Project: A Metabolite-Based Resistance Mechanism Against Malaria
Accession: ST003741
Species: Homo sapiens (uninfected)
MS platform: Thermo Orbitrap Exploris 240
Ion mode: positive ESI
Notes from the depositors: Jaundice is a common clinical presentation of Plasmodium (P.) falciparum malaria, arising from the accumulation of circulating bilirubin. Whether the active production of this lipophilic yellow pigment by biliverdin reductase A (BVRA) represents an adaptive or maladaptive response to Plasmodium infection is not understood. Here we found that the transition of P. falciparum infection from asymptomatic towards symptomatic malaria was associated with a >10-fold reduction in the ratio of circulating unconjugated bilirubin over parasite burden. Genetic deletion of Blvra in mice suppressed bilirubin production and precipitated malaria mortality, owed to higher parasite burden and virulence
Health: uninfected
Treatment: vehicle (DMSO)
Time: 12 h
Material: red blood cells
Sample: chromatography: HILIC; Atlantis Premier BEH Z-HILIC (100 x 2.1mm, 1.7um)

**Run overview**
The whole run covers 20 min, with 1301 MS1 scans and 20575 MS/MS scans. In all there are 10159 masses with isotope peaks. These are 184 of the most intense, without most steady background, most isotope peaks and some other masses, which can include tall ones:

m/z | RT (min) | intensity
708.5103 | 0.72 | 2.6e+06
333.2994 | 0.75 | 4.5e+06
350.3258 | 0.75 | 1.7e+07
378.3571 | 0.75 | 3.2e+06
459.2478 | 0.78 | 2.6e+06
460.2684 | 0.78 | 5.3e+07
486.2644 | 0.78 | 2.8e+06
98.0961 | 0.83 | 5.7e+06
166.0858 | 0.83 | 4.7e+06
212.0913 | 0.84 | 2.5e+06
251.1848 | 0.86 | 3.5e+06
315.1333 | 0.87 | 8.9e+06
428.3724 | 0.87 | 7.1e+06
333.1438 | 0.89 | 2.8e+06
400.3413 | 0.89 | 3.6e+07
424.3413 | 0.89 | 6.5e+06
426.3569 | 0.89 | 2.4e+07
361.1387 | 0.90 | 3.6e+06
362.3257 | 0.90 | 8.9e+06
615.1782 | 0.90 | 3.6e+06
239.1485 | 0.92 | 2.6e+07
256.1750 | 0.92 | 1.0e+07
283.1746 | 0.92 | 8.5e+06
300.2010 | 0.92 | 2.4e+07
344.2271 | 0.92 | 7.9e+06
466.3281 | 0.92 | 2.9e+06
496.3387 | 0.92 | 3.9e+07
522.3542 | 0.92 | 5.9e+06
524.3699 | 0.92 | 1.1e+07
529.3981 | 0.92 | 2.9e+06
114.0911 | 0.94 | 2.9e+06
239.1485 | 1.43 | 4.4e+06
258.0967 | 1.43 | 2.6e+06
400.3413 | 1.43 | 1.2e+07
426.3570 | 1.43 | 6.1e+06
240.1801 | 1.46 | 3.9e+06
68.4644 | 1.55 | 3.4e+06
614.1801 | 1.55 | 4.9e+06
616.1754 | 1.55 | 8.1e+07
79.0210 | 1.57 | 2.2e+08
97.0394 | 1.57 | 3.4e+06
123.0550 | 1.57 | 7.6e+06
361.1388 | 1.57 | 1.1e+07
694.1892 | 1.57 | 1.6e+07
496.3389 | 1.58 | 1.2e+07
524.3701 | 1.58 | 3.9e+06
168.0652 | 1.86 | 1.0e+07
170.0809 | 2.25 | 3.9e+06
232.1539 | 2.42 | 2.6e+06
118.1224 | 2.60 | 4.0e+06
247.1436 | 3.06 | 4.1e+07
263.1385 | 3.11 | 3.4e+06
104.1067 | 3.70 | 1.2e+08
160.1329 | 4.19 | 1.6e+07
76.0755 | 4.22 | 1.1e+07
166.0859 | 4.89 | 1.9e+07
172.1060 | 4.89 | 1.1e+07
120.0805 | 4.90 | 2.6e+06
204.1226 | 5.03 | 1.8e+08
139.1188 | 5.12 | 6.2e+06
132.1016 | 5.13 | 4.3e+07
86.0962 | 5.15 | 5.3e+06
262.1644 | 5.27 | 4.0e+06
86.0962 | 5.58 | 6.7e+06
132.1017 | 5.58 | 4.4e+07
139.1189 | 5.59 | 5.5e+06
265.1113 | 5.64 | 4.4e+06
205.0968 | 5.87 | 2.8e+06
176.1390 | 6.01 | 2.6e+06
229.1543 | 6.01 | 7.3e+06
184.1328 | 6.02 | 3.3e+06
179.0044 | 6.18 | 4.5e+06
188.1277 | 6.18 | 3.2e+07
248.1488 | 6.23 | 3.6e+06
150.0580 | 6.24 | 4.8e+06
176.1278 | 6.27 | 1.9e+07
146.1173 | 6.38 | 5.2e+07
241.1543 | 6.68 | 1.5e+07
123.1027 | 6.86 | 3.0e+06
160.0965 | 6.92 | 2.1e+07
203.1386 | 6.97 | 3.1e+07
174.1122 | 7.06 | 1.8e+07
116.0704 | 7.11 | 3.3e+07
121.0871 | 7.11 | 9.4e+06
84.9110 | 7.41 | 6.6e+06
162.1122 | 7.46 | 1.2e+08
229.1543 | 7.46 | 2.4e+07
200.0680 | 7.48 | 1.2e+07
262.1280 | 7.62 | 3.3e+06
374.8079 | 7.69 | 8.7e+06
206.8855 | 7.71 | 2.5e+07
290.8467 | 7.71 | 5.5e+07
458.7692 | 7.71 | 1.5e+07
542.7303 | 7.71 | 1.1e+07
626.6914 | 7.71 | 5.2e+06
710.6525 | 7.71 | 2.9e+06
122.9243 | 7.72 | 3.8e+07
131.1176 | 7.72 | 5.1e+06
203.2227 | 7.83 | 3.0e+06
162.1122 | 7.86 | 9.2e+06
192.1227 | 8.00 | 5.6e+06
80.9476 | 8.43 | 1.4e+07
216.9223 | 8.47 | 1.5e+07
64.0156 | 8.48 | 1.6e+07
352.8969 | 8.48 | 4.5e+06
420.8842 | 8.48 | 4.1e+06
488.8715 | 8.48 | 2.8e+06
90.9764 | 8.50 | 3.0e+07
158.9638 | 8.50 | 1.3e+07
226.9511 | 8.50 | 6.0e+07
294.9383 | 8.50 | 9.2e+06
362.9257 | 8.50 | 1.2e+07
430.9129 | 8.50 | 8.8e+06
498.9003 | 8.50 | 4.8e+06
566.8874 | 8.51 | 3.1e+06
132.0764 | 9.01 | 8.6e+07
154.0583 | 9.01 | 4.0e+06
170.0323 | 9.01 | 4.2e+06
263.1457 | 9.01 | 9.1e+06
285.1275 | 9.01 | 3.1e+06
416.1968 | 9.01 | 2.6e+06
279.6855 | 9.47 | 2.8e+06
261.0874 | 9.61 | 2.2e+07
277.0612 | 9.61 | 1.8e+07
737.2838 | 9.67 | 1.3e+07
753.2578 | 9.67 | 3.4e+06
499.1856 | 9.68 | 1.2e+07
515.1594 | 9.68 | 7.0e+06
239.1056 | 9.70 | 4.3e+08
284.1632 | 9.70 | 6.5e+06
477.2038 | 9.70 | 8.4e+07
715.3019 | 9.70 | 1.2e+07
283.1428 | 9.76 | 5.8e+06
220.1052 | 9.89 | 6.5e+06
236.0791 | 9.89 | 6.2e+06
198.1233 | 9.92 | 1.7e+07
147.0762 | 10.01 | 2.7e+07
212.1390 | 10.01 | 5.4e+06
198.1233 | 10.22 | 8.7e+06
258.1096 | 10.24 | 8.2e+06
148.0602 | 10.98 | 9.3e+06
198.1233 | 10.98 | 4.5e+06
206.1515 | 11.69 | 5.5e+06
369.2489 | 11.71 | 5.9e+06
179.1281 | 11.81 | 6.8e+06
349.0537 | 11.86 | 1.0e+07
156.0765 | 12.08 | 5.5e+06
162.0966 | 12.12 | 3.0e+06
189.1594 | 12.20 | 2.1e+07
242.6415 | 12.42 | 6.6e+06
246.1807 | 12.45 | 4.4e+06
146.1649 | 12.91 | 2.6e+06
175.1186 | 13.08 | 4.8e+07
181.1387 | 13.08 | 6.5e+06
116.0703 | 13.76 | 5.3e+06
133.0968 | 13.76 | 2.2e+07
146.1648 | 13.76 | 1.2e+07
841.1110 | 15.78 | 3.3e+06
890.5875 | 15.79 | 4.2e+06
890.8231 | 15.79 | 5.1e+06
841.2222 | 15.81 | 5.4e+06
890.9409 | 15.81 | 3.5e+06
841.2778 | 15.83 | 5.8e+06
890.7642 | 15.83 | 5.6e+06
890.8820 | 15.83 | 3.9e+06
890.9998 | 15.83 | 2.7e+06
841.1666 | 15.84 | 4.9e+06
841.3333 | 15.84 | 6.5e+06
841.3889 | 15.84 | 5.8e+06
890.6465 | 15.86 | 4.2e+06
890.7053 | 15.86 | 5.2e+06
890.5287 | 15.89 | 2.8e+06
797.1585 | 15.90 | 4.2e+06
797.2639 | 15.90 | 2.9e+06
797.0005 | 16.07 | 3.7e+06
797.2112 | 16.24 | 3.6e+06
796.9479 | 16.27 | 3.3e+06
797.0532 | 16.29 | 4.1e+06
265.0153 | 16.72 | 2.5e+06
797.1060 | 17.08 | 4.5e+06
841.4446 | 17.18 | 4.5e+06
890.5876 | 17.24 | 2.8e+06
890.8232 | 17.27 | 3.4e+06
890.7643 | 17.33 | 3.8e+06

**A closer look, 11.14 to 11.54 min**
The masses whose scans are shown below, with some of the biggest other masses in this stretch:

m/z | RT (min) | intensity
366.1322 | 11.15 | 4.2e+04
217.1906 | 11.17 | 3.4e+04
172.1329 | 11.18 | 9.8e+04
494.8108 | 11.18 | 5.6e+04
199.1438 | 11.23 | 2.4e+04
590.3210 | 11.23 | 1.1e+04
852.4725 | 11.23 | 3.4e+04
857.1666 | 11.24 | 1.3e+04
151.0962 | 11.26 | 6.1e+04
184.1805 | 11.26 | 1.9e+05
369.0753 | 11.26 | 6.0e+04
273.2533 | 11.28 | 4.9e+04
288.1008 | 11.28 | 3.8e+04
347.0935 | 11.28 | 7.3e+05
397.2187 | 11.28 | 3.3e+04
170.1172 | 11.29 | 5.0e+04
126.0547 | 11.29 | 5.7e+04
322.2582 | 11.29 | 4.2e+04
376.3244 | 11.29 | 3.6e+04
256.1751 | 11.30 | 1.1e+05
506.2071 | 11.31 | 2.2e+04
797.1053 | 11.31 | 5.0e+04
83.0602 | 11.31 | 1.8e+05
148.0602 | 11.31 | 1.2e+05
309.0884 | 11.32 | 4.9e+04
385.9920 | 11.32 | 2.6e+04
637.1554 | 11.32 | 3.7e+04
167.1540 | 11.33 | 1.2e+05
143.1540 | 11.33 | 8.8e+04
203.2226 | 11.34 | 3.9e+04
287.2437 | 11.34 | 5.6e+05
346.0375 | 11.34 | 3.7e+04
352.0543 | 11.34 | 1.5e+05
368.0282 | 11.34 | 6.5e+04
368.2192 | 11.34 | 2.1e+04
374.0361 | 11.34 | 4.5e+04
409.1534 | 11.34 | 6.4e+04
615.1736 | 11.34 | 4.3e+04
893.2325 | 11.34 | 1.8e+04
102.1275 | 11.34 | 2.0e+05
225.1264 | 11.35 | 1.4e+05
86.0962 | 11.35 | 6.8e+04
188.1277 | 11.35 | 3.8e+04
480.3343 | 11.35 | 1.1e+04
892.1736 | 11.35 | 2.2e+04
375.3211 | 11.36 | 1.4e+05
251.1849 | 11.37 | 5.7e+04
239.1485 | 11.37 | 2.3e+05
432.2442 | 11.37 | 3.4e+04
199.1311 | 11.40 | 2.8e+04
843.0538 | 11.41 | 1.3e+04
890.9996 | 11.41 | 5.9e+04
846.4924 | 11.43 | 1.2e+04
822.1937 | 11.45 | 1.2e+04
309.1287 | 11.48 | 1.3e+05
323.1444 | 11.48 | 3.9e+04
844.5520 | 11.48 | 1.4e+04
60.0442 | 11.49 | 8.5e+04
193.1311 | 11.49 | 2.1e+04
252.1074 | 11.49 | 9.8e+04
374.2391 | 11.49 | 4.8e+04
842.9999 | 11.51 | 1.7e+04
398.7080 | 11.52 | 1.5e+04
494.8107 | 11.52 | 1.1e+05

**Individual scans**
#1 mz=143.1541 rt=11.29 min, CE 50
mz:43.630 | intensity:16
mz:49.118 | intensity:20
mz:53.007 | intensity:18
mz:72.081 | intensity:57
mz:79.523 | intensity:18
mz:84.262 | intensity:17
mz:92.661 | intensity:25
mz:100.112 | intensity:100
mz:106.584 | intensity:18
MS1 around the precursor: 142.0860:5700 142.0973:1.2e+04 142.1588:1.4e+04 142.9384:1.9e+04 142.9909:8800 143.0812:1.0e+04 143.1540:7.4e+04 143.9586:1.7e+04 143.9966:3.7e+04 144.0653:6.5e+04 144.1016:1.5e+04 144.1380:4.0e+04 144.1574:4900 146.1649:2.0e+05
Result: The ion is C8H19N2+.
Assigned peaks: m/z 100.112 C6H14N+; m/z 72.081 C4H10N+

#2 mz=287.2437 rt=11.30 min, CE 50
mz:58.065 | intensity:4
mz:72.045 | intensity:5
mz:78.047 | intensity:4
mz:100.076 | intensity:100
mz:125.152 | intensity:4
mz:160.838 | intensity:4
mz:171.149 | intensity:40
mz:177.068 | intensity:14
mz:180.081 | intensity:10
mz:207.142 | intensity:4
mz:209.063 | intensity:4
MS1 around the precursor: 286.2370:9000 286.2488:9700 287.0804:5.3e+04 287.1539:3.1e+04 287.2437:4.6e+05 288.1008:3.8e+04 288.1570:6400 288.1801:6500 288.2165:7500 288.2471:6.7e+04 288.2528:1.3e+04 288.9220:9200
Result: Tentatively N1,N12-Diacetylspermine, CC(=O)NCCCNCCCCNCCCNC(C)=O (C14H30N4O2, [M+H]+).
Assigned peaks: m/z 171.149 C9H19N2O+; m/z 100.076 C5H10NO+; m/z 72.045 C3H6NO+
Possible structures for C14H30N4O2 [M+H]+ (probability): N1,N12-Diacetylspermine, CC(=O)NCCCNCCCCNCCCNC(C)=O, p=66%; other, p=34%

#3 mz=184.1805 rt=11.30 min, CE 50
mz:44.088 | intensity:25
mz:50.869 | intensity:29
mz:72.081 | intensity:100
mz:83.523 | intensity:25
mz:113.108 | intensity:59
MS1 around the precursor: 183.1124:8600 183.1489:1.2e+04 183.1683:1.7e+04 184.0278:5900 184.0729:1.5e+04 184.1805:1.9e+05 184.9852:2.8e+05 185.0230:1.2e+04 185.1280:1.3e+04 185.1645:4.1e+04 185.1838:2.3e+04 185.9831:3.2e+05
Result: The ion is C10H22N3+.
Assigned peaks: m/z 113.108 C6H13N2+; m/z 72.081 C4H10N+

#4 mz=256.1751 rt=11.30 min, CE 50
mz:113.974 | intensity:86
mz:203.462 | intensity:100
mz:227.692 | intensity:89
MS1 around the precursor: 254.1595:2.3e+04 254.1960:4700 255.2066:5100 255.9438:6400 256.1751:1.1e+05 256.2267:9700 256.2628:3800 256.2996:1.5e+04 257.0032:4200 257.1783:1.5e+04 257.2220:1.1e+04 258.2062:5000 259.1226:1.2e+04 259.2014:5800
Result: The ion is C10H26NO6+. This ion alone may not settle the call. Some main peaks are unassigned, so the spectrum may be mixed.

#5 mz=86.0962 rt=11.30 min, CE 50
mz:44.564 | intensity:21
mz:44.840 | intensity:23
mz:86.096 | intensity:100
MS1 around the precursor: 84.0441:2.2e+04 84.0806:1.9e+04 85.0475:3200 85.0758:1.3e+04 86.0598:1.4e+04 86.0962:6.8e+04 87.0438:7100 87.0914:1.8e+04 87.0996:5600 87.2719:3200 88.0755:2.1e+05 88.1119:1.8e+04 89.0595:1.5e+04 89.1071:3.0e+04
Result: The ion is C5H12N+. A better scan would help confirm this.

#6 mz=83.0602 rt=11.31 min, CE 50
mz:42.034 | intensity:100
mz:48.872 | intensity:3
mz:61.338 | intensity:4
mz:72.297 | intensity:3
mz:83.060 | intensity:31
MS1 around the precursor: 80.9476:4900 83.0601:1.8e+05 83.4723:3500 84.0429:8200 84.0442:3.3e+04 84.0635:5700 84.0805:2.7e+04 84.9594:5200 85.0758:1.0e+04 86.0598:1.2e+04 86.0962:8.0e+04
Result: The ion is C4H7N2+. A better scan would help confirm this.
Assigned peaks: m/z 83.060 C4H7N2+ (precursor); m/z 42.034 C2H4N+

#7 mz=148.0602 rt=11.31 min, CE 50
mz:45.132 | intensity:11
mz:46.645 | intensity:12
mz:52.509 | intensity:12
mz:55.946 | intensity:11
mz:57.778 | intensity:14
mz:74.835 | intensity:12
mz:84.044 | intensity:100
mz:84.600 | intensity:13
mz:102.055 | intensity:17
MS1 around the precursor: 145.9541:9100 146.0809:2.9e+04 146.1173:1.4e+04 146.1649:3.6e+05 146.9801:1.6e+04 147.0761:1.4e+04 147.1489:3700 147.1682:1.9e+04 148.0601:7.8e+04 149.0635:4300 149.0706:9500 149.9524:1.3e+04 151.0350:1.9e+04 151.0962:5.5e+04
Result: Ion C5H10NO4+, likely [M+H]+ of C5H9NO4; structure open.
Assigned peaks: m/z 102.055 C4H8NO2+; m/z 84.044 C4H6NO+
Possible structures for C5H9NO4 [M+H]+ (probability): glutamic acid, NC(CCC(=O)O)C(=O)O, p=49%; 4-Hydroxyglutamate semialdehyde, NC(CC(O)C=O)C(=O)O, p=7%; 2-hydroxymorpholine-3-carboxylic acid, O=C(O)C1NCCOC1O, p=3%; other, p=41%

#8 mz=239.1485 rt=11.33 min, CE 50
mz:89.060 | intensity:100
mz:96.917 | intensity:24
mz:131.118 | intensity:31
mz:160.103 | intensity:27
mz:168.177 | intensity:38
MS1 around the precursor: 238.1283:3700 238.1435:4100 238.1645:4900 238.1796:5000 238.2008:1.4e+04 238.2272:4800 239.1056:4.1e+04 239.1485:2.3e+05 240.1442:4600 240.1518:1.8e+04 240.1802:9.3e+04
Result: The ion is C10H23O6+.

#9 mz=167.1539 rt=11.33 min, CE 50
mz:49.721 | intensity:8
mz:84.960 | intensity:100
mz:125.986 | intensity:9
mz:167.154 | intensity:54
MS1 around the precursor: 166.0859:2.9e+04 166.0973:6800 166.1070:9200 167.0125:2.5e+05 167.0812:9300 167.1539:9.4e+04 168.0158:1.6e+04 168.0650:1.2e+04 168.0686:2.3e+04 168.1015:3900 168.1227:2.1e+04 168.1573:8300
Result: Reads as inorganic or metal-containing ion. A better scan would help confirm this. The spectrum may be mixed.

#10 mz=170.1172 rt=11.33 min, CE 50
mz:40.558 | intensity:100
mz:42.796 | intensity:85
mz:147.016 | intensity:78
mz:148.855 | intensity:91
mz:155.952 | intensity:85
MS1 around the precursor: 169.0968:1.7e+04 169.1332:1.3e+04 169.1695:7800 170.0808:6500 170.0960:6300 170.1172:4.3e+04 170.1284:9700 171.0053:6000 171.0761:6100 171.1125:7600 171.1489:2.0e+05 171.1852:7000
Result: The ion is C9H16NO2+. Some main peaks are unassigned, so the spectrum may be mixed.

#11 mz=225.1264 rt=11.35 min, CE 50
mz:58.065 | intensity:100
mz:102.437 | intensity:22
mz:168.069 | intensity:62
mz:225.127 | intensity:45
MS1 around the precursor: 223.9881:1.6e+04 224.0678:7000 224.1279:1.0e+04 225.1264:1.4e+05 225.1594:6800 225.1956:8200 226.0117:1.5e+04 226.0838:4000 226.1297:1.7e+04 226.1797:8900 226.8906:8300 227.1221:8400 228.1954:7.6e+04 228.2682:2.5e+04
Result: The ion is C8H21N2O3S+. Likely class: Organic sulfonic acids and derivatives.
Assigned peaks: m/z 225.127 C8H21N2O3S+ (precursor); m/z 168.069 C5H14NO3S+; m/z 58.065 C3H8N+

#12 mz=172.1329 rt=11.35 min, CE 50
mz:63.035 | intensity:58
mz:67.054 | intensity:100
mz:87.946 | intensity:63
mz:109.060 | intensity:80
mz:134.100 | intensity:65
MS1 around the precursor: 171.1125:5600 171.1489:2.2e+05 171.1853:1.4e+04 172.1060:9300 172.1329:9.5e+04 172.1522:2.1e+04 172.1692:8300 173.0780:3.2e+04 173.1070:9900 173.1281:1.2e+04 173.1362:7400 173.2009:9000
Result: The ion is C9H18NO2+. Some main peaks are unassigned, so the spectrum may be mixed.

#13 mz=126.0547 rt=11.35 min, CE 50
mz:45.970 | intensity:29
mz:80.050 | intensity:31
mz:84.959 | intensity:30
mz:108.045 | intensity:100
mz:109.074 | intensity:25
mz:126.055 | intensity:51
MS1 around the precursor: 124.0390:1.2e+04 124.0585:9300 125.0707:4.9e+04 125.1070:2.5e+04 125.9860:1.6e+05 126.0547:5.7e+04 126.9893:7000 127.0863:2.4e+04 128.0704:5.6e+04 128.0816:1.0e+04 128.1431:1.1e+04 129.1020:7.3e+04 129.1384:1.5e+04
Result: Ion C6H8NO2+, likely [M+H]+ of C6H7NO2; structure open. The spectrum may be mixed.
Assigned peaks: m/z 126.055 C6H8NO2+ (precursor); m/z 108.045 C6H6NO+; m/z 80.050 C5H6N+

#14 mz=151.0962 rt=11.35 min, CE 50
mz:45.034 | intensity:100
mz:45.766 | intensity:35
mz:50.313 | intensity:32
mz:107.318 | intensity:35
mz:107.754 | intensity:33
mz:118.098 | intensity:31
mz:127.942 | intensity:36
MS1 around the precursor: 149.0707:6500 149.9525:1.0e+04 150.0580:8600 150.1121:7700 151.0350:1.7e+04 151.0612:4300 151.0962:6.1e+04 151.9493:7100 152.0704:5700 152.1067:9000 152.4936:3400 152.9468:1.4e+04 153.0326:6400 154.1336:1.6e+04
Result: Ion C6H15O4+, likely [M+H]+ of C6H14O4; structure open. Some main peaks are unassigned, so the spectrum may be mixed.

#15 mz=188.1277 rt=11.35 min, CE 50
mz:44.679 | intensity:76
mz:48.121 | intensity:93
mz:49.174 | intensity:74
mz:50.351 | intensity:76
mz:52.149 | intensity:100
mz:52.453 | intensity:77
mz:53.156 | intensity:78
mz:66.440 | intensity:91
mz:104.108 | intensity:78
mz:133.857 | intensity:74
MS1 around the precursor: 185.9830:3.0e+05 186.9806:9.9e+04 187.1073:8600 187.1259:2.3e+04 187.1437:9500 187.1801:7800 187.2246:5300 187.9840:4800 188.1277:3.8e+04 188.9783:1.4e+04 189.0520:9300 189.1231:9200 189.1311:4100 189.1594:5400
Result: The ion is C9H18NO3+. A better scan would help confirm this. Some main peaks are unassigned, so the spectrum may be mixed.

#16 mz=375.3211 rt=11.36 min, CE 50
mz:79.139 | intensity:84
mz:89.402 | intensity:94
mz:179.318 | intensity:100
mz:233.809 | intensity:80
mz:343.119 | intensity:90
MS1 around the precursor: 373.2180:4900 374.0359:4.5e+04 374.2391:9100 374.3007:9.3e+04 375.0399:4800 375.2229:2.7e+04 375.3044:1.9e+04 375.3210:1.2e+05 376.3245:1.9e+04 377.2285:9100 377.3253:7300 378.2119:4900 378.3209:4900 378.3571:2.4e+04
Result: Best ion formula, uncertain: C20H43N2O4+. A better scan would help confirm this. Some main peaks are unassigned, so the spectrum may be mixed.

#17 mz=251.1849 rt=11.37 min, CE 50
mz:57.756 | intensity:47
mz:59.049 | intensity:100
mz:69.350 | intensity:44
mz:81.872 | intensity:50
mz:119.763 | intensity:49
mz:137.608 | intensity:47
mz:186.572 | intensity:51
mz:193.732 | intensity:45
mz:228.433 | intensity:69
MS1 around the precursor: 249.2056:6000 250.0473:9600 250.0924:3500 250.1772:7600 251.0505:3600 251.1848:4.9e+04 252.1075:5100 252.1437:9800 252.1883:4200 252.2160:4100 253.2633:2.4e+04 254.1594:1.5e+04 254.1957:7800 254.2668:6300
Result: The ion is C12H27O5+. A better scan would help confirm this. Some main peaks are unassigned, so the spectrum may be mixed.

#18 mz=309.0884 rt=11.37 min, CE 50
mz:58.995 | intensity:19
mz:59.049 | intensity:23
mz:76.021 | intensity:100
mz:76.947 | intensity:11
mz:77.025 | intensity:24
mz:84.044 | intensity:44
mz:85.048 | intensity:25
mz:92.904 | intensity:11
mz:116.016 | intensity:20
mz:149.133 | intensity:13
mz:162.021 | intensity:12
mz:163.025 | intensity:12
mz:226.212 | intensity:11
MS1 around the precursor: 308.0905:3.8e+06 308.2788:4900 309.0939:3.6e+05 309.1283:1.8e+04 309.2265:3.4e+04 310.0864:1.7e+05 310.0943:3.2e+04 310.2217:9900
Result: Small ions: 84.044 C4H6NO+, 59.049 C3H7O+. The spectrum may be mixed.

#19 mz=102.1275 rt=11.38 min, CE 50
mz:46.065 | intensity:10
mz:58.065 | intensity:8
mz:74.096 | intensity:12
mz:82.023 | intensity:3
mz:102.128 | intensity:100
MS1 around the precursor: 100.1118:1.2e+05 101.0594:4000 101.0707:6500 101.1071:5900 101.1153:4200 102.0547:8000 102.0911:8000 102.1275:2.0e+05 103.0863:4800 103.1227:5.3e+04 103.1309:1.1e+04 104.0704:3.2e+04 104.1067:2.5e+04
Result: Likely Triethylamine, CCN(CC)CC (C6H15N, [M+H]+). Likely class: Organonitrogen compounds.
Assigned peaks: m/z 102.128 C6H16N+ (precursor); m/z 74.096 C4H12N+; m/z 58.065 C3H8N+; m/z 46.065 C2H8N+
Possible structures for C6H15N [M+H]+ (probability): Triethylamine, CCN(CC)CC, p=71%; other, p=29%

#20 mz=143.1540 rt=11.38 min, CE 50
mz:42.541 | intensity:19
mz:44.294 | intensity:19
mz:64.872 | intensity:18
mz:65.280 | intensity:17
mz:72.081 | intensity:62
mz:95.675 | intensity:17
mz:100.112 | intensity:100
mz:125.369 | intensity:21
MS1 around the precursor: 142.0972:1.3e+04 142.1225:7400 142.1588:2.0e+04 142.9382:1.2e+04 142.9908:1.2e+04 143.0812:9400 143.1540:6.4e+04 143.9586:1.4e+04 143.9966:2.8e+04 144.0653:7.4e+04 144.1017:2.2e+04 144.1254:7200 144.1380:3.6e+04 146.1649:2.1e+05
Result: The ion is C8H19N2+.
Assigned peaks: m/z 100.112 C6H14N+; m/z 72.081 C4H10N+

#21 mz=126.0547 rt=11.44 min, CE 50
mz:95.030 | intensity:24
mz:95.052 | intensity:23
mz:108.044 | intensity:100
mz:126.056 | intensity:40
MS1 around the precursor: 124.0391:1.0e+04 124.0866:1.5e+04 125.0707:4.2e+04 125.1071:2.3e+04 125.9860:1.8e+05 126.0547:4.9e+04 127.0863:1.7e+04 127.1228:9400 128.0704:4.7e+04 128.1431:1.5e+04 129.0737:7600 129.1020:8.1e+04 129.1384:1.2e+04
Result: Ion C6H8NO2+, likely [M+H]+ of C6H7NO2; structure open. The spectrum may be mixed.
Assigned peaks: m/z 126.056 C6H8NO2+ (precursor); m/z 108.044 C6H6NO+

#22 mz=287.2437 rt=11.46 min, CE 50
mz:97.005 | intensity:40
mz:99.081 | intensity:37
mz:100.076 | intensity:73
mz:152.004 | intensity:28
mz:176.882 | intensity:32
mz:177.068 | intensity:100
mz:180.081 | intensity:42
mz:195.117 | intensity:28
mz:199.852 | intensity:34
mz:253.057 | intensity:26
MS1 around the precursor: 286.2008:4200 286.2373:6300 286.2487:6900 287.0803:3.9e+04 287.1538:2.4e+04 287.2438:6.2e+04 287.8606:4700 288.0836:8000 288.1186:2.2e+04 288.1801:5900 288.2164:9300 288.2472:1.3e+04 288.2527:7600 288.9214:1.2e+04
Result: Best ion formula, uncertain: C14H31N4O2+. Some main peaks are unassigned, so the spectrum may be mixed. The spectrum may be mixed.

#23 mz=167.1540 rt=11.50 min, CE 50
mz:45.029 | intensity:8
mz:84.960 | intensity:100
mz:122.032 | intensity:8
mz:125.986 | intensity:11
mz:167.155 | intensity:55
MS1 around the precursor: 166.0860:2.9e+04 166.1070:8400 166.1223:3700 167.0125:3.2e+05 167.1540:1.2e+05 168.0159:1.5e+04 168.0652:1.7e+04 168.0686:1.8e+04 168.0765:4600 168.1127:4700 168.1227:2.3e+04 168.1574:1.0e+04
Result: Best ion formula, uncertain: C10H19N2+. Some main peaks are unassigned, so the spectrum may be mixed. The spectrum may be mixed.

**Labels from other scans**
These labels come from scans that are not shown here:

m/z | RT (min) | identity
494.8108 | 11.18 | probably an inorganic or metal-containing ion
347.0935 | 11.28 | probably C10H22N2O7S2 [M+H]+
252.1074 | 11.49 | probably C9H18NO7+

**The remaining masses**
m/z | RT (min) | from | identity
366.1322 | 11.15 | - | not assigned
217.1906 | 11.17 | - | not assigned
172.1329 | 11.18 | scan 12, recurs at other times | probably C9H18NO2+ (the spectrum may be mixed) (perhaps background, or a peak's tail)
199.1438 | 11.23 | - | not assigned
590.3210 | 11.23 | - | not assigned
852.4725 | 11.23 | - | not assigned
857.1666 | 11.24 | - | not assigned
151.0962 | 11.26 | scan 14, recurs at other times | probably C6H14O4 [M+H]+ (the spectrum may be mixed) (perhaps background, or a peak's tail)
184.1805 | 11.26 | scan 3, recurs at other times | C10H22N3+ (perhaps background, or a peak's tail)
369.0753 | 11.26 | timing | probably [M+Na]+ of the molecule that gives 347.0935 (C10H22N2O7S2)
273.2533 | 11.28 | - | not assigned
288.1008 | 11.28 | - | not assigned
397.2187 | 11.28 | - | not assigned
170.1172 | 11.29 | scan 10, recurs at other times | probably C9H16NO2+ (the spectrum may be mixed) (perhaps background, or a peak's tail)
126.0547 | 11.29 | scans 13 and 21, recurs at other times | probably C6H7NO2 [M+H]+ (the spectrum may be mixed) (perhaps background, or a peak's tail)
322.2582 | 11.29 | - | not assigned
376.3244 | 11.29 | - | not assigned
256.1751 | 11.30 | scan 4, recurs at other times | probably C10H26NO6+ (the spectrum may be mixed) (perhaps background, or a peak's tail)
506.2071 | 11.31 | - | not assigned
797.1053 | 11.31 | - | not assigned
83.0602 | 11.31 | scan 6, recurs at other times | probably C4H7N2+ (perhaps background, or a peak's tail)
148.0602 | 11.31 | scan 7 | probably C5H9NO4 [M+H]+
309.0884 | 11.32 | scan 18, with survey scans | probably an isotope peak of 308.0905
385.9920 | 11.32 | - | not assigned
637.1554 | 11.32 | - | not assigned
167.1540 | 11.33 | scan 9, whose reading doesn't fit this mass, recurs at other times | not assigned (perhaps background, or a peak's tail)
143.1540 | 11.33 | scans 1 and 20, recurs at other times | C8H19N2+ (perhaps background, or a peak's tail)
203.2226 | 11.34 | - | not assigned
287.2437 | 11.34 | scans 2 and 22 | tentatively N1,N12-Diacetylspermine, C14H30N4O2 [M+H]+
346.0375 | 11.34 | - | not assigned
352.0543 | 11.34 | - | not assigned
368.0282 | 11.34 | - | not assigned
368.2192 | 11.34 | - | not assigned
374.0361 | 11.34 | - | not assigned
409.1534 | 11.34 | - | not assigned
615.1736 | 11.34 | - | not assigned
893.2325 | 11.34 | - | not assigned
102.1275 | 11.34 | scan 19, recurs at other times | likely Triethylamine, C6H15N [M+H]+, usually a lab contaminant (perhaps background, or a peak's tail)
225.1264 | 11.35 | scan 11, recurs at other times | C8H21N2O3S+ (perhaps background, or a peak's tail)
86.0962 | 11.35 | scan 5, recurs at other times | probably C5H12N+ (perhaps background, or a peak's tail)
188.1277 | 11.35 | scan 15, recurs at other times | probably C9H18NO3+ (the spectrum may be mixed) (perhaps background, or a peak's tail)
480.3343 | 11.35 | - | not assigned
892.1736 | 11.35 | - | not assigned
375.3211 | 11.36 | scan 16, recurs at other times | tentatively C20H43N2O4+ (the spectrum may be mixed) (perhaps background, or a peak's tail)
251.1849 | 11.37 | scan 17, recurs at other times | probably C12H27O5+ (the spectrum may be mixed) (perhaps background, or a peak's tail)
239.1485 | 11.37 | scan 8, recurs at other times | probably C10H23O6+ (perhaps background, or a peak's tail)
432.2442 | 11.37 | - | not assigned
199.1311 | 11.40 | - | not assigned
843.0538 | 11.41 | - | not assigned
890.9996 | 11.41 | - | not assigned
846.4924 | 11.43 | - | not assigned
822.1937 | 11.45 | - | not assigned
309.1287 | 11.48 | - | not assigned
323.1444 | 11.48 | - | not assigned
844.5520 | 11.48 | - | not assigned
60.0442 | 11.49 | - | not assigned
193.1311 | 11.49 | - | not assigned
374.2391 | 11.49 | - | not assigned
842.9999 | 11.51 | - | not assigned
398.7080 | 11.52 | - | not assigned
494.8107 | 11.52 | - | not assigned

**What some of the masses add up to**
- At 11.28 min, 2 masses probably come from one molecule, C10H22N2O7S2: 347.0935 [M+H]+ and 369.0753 [M+Na]+.